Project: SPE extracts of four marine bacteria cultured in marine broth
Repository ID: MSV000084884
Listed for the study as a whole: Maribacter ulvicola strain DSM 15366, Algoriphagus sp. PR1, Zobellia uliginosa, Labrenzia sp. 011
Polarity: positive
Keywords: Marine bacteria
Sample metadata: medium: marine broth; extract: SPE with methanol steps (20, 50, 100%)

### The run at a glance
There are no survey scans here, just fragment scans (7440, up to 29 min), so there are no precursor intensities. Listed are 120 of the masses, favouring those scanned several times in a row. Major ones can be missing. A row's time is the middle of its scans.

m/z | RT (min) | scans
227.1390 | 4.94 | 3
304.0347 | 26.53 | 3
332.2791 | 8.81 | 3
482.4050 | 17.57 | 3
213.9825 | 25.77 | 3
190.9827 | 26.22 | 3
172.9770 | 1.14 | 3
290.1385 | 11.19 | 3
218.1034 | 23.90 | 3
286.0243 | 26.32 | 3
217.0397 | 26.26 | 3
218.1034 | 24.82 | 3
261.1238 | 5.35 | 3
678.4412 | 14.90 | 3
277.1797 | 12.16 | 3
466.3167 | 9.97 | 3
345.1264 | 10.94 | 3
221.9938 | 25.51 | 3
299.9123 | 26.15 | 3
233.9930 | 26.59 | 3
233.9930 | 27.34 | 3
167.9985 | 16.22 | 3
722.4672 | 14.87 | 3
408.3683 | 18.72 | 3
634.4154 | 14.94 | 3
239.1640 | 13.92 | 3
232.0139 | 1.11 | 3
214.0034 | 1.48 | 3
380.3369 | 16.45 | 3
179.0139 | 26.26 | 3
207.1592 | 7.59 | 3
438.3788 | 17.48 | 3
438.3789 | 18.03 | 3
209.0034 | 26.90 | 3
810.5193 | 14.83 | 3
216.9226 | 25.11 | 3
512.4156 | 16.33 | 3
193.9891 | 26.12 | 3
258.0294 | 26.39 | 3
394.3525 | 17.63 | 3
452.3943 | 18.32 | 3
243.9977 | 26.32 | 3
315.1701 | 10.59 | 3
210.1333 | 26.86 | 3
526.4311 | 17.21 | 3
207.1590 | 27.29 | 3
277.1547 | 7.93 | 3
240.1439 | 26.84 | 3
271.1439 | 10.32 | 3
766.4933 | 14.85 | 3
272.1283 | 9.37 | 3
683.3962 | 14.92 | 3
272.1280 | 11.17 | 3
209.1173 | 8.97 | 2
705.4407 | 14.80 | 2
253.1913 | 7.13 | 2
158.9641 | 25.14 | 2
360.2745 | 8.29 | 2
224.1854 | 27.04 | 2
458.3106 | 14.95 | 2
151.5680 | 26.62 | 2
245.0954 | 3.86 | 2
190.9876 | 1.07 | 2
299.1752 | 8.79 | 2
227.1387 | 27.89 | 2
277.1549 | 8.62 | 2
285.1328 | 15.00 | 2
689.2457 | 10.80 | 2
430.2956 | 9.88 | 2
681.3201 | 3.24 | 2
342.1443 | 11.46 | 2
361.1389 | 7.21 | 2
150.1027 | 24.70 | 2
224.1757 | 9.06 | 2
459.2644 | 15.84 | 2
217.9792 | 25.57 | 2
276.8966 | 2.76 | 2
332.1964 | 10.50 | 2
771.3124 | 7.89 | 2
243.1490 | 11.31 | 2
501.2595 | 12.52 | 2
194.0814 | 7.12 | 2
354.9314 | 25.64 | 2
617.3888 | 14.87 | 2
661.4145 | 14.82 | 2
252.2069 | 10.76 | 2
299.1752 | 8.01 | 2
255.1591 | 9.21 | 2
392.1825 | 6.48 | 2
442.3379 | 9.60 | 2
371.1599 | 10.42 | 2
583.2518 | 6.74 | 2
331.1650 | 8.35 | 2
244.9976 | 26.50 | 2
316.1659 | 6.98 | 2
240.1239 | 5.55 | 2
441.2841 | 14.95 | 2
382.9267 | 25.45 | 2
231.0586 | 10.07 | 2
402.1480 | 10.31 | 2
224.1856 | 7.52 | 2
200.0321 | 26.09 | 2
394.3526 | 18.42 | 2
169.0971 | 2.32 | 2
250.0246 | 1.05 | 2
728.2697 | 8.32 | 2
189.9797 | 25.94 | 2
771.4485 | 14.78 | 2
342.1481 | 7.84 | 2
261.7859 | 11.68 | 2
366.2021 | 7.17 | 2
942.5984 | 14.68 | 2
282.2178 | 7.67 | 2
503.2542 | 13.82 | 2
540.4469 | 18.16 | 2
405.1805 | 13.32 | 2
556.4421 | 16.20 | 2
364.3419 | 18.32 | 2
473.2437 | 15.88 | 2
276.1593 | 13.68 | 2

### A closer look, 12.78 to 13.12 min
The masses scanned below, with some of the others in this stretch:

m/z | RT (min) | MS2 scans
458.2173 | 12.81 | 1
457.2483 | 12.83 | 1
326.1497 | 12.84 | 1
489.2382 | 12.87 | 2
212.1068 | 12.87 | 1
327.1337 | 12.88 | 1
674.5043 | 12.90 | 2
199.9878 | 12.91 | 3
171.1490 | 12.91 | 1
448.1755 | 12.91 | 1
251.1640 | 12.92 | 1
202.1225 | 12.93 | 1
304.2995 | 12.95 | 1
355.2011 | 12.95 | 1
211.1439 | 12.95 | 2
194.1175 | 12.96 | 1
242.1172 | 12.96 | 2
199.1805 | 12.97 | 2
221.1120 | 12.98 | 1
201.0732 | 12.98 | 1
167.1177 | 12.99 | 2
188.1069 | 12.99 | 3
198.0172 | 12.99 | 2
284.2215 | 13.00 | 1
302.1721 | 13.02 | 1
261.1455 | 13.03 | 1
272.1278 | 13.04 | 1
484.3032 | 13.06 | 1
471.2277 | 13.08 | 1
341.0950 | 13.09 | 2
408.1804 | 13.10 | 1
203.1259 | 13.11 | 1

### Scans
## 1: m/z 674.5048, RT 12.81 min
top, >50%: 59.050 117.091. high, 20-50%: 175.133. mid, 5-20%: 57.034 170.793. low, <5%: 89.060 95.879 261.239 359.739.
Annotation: [M+NH4]+ of C33H68O12: PPG (11), CC(O)COC(C)COC(C)COC(C)COC(C)COC(C)COC(C)COC(C)COC(C)COC(C)COC(C)CO. Estimated probability 0.93.
Annotated peaks: m/z 175.133 C9H19O3+; m/z 117.091 C6H13O2+; m/z 89.060 C4H9O2+ (piece *COC(C)CO); m/z 59.050 C3H7O+; m/z 57.034 C3H5O+
Structure candidates for C33H68O12 [M+NH4]+, most likely first: PPG (11), CC(O)COC(C)COC(C)COC(C)COC(C)COC(C)COC(C)COC(C)COC(C)COC(C)COC(C)CO: 0.93; none of these: 0.07

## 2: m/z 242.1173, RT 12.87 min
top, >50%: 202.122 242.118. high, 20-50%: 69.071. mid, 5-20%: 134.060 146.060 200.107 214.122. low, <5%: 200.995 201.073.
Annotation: Tentative composition C15H16NO2+. Estimated probability 0.85.
Annotated peaks: m/z 242.118 C15H16NO2+ precursor; m/z 214.122 C14H16NO+ loss of CO; m/z 200.107 C13H14NO+ loss of C2H2O; m/z 146.060 C9H8NO+ loss of C6H8O; m/z 134.060 C8H8NO+ loss of C7H8O; m/z 69.071 C5H9+ loss of C10H7NO2

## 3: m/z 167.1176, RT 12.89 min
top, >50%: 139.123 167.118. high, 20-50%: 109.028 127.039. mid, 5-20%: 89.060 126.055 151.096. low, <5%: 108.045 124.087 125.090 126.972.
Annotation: Tentative composition C9H15N2O+. This spectrum alone may not be enough to confirm it.

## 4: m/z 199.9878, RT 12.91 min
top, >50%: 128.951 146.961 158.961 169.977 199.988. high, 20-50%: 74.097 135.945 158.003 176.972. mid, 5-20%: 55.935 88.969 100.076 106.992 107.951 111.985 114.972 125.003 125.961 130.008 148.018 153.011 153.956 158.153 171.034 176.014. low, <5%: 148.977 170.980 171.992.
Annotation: Likely iron adduct ion: FeC5H8N2O3+. Estimated probability 0.93.

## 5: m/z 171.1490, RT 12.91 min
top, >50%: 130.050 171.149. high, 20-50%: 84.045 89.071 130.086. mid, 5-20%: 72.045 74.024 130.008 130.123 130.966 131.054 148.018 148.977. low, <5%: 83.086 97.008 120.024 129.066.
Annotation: Tentative composition C9H19N2O+. May be an in-source fragment.

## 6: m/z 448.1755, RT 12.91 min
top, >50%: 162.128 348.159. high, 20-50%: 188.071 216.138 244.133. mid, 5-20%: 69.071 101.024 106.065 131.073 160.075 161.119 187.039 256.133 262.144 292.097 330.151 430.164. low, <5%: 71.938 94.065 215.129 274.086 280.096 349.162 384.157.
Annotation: Tentative composition C26H26NO6+. Estimated probability 0.85.
Annotated peaks: m/z 430.164 C26H24NO5+ loss of H2O; m/z 348.159 C22H22NO3+ loss of C4H4O3; m/z 330.151 C22H20NO2+ loss of C4H6O4; m/z 292.097 C18H14NO3+ loss of C8H12O3; m/z 280.096 C17H14NO3+ loss of C9H12O3; m/z 274.086 C18H12NO2+ loss of C8H14O4; m/z 262.144 C15H20NO3+ loss of C11H6O3; m/z 256.133 C16H18NO2+ loss of C10H8O4; m/z 244.133 C15H18NO2+; m/z 216.138 C14H18NO+; m/z 188.071 C11H10NO2+; m/z 187.039 C11H7O3+; m/z 162.128 C11H16N+; m/z 160.075 C10H10NO+; m/z 131.073 C9H9N+•; m/z 106.065 C7H8N+; m/z 101.024 C4H5O3+; m/z 94.065 C6H8N+; m/z 69.071 C5H9+

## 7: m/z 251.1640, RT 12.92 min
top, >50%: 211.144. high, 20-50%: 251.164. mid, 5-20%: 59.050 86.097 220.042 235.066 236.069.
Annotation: Small ions: 86.097 C5H12N+, 59.050 C3H7O+.

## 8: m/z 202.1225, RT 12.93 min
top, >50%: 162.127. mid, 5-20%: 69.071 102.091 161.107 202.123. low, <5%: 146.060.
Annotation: Tentative composition C13H16NO+. Estimated probability 0.68.
Annotated peaks: m/z 202.123 C13H16NO+ precursor; m/z 146.060 C9H8NO+ loss of C4H8; m/z 102.091 C5H12NO+ loss of C8H4; m/z 69.071 C5H9+ loss of C8H7NO

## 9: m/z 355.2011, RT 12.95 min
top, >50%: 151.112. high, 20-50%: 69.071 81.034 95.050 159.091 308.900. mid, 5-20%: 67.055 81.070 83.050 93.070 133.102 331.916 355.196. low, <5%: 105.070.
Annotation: Composition C21H27N2O3+; not identified further. Estimated probability 0.98.
Annotated peaks: m/z 159.091 C10H11N2+ loss of C11H16O3; m/z 151.112 C10H15O+; m/z 133.102 C10H13+; m/z 105.070 C8H9+; m/z 95.050 C6H7O+; m/z 93.070 C7H9+; m/z 83.050 C5H7O+; m/z 81.070 C6H9+; m/z 81.034 C5H5O+; m/z 69.071 C5H9+; m/z 67.055 C5H7+

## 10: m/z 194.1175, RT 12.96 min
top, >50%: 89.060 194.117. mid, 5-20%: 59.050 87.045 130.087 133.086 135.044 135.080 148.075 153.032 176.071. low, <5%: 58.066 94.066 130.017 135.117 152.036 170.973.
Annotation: Ion C11H16NO2+, likely [M+H]+ of C11H15NO2; structure open. Estimated probability 0.87.
Annotated peaks: m/z 194.117 C11H16NO2+ precursor; m/z 148.075 C9H10NO+ loss of C2H6O; m/z 135.117 C10H15+ loss of CHNO2; m/z 135.080 C9H11O+ loss of C2H5NO; m/z 135.044 C8H7O2+ loss of C3H9N; m/z 130.087 C6H12NO2+ loss of C5H4; m/z 94.066 C6H8N+ loss of C5H8O2; m/z 87.045 C4H7O2+ loss of C7H9N; m/z 59.050 C3H7O+ loss of C8H9NO; m/z 58.066 C3H8N+ loss of C8H8O2

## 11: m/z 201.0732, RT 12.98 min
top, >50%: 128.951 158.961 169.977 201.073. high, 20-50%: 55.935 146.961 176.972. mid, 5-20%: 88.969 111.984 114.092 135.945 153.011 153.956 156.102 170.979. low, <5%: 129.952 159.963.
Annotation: Likely inorganic or metal-containing ion. Estimated probability 0.80.

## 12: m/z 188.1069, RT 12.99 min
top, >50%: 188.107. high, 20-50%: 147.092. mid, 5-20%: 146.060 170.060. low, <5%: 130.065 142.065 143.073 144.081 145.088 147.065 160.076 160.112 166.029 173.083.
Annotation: Composition C12H14NO+; not identified further.

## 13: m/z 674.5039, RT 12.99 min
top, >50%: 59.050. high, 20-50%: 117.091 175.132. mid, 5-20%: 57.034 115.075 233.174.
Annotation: [M+NH4]+ of C33H68O12: PPG (11), CC(O)COC(C)COC(C)COC(C)COC(C)COC(C)COC(C)COC(C)COC(C)COC(C)COC(C)CO. Estimated probability 0.93. Class: Organooxygen compounds.
Annotated peaks: m/z 233.174 C12H25O4+; m/z 175.132 C9H19O3+; m/z 117.091 C6H13O2+; m/z 115.075 C6H11O2+; m/z 59.050 C3H7O+; m/z 57.034 C3H5O+
Structure candidates for C33H68O12 [M+NH4]+, most likely first: PPG (11), CC(O)COC(C)COC(C)COC(C)COC(C)COC(C)COC(C)COC(C)COC(C)COC(C)COC(C)CO: 0.93; none of these: 0.07

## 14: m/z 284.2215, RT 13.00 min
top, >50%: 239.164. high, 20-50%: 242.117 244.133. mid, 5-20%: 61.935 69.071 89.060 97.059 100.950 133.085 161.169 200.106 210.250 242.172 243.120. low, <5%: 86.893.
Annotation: Tentative composition C16H30NO3+. Estimated probability 0.81.
Annotated peaks: m/z 239.164 C14H23O3+ loss of C2H7N; m/z 69.071 C5H9+

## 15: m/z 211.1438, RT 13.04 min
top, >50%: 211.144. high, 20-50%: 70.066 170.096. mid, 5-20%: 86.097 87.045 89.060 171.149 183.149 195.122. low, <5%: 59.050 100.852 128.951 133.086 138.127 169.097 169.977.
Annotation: [M+H]+ of C11H18N2O2; a weak lead is Cyclo(proline-leucine), CC(C)CC1NC(=O)C2CCCN2C1=O or something close to it. Estimated probability 0.65. Class: Carboxylic acids and derivatives.
Annotated peaks: m/z 211.144 C11H19N2O2+ precursor; m/z 183.149 C10H19N2O+ loss of CO; m/z 169.097 C8H13N2O2+ loss of C3H6; m/z 138.127 C9H16N+ loss of C2H3NO2; m/z 87.045 C4H7O2+ loss of C7H12N2; m/z 86.097 C5H12N+ loss of C6H7NO2; m/z 70.066 C4H8N+ loss of C7H11NO2; m/z 59.050 C3H7O+ loss of C8H12N2O
Structure candidates for C11H18N2O2 [M+H]+, most likely first: Cyclo(proline-leucine), CC(C)CC1NC(=O)C2CCCN2C1=O: 0.48; CC(C)C1CC(=O)N2CCCC2C(=O)N1: 0.04; none of these: 0.48

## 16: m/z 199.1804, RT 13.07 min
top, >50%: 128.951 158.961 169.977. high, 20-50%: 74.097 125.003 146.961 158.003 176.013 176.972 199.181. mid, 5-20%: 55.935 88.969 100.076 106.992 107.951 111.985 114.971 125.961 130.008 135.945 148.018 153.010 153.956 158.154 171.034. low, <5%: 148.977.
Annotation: Tentative composition C11H23N2O+. This spectrum alone may not be enough to confirm it. Some main peaks are unassigned, so the spectrum may be mixed.

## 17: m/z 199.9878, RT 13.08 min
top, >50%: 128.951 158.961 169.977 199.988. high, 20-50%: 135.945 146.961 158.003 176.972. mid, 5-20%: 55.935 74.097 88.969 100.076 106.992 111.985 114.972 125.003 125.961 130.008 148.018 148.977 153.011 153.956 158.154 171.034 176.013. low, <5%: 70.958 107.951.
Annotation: Likely iron adduct ion: FeC5H8N2O3+. Estimated probability 0.93.

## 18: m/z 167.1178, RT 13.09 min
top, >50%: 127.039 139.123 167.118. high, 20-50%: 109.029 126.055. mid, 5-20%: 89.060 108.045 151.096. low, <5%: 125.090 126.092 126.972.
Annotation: Tentative composition C9H15N2O+. This spectrum alone may not be enough to confirm it.

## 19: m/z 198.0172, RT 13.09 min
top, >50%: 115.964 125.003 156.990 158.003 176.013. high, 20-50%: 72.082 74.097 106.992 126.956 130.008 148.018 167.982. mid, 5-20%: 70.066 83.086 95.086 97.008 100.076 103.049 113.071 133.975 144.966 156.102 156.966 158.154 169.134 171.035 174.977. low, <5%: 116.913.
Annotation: Unknown.

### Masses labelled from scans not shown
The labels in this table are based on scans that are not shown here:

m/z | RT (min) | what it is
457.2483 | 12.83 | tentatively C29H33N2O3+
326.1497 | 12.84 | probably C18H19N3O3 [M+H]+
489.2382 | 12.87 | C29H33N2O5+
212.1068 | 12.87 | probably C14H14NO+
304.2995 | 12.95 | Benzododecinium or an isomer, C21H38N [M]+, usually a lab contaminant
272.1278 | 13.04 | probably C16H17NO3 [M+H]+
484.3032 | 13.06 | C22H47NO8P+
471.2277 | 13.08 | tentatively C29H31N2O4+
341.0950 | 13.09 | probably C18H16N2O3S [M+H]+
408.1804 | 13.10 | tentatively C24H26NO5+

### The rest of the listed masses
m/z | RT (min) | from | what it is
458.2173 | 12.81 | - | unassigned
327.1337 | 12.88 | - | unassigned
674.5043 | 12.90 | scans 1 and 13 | PPG (11), C33H68O12 [M+NH4]+, usually a lab contaminant
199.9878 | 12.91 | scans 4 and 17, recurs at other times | probably an iron adduct ion (perhaps background, or a peak's tail)
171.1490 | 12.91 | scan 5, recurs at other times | tentatively C9H19N2O+ (perhaps background, or a peak's tail)
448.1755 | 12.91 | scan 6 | tentatively C26H26NO6+
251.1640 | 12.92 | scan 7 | unassigned
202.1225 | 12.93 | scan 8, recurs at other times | tentatively C13H16NO+ (perhaps background, or a peak's tail)
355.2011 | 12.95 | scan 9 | C21H27N2O3+
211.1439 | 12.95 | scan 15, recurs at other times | tentatively Cyclo(proline-leucine) or an isomer, C11H18N2O2 [M+H]+ (perhaps background, or a peak's tail)
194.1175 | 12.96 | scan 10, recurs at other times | probably C11H15NO2 [M+H]+ (perhaps background, or a peak's tail)
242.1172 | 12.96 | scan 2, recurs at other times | tentatively C15H16NO2+ (perhaps background, or a peak's tail)
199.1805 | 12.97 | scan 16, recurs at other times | tentatively C11H23N2O+ (the spectrum may be mixed) (perhaps background, or a peak's tail)
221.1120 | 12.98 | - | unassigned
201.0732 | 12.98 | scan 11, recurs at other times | probably an inorganic or metal-containing ion (perhaps background, or a peak's tail)
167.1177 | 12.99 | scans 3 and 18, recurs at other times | tentatively C9H15N2O+ (perhaps background, or a peak's tail)
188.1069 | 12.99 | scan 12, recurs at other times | probably C12H14NO+ (perhaps background, or a peak's tail)
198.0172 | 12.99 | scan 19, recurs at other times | unassigned (perhaps background, or a peak's tail)
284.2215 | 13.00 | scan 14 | tentatively C16H30NO3+
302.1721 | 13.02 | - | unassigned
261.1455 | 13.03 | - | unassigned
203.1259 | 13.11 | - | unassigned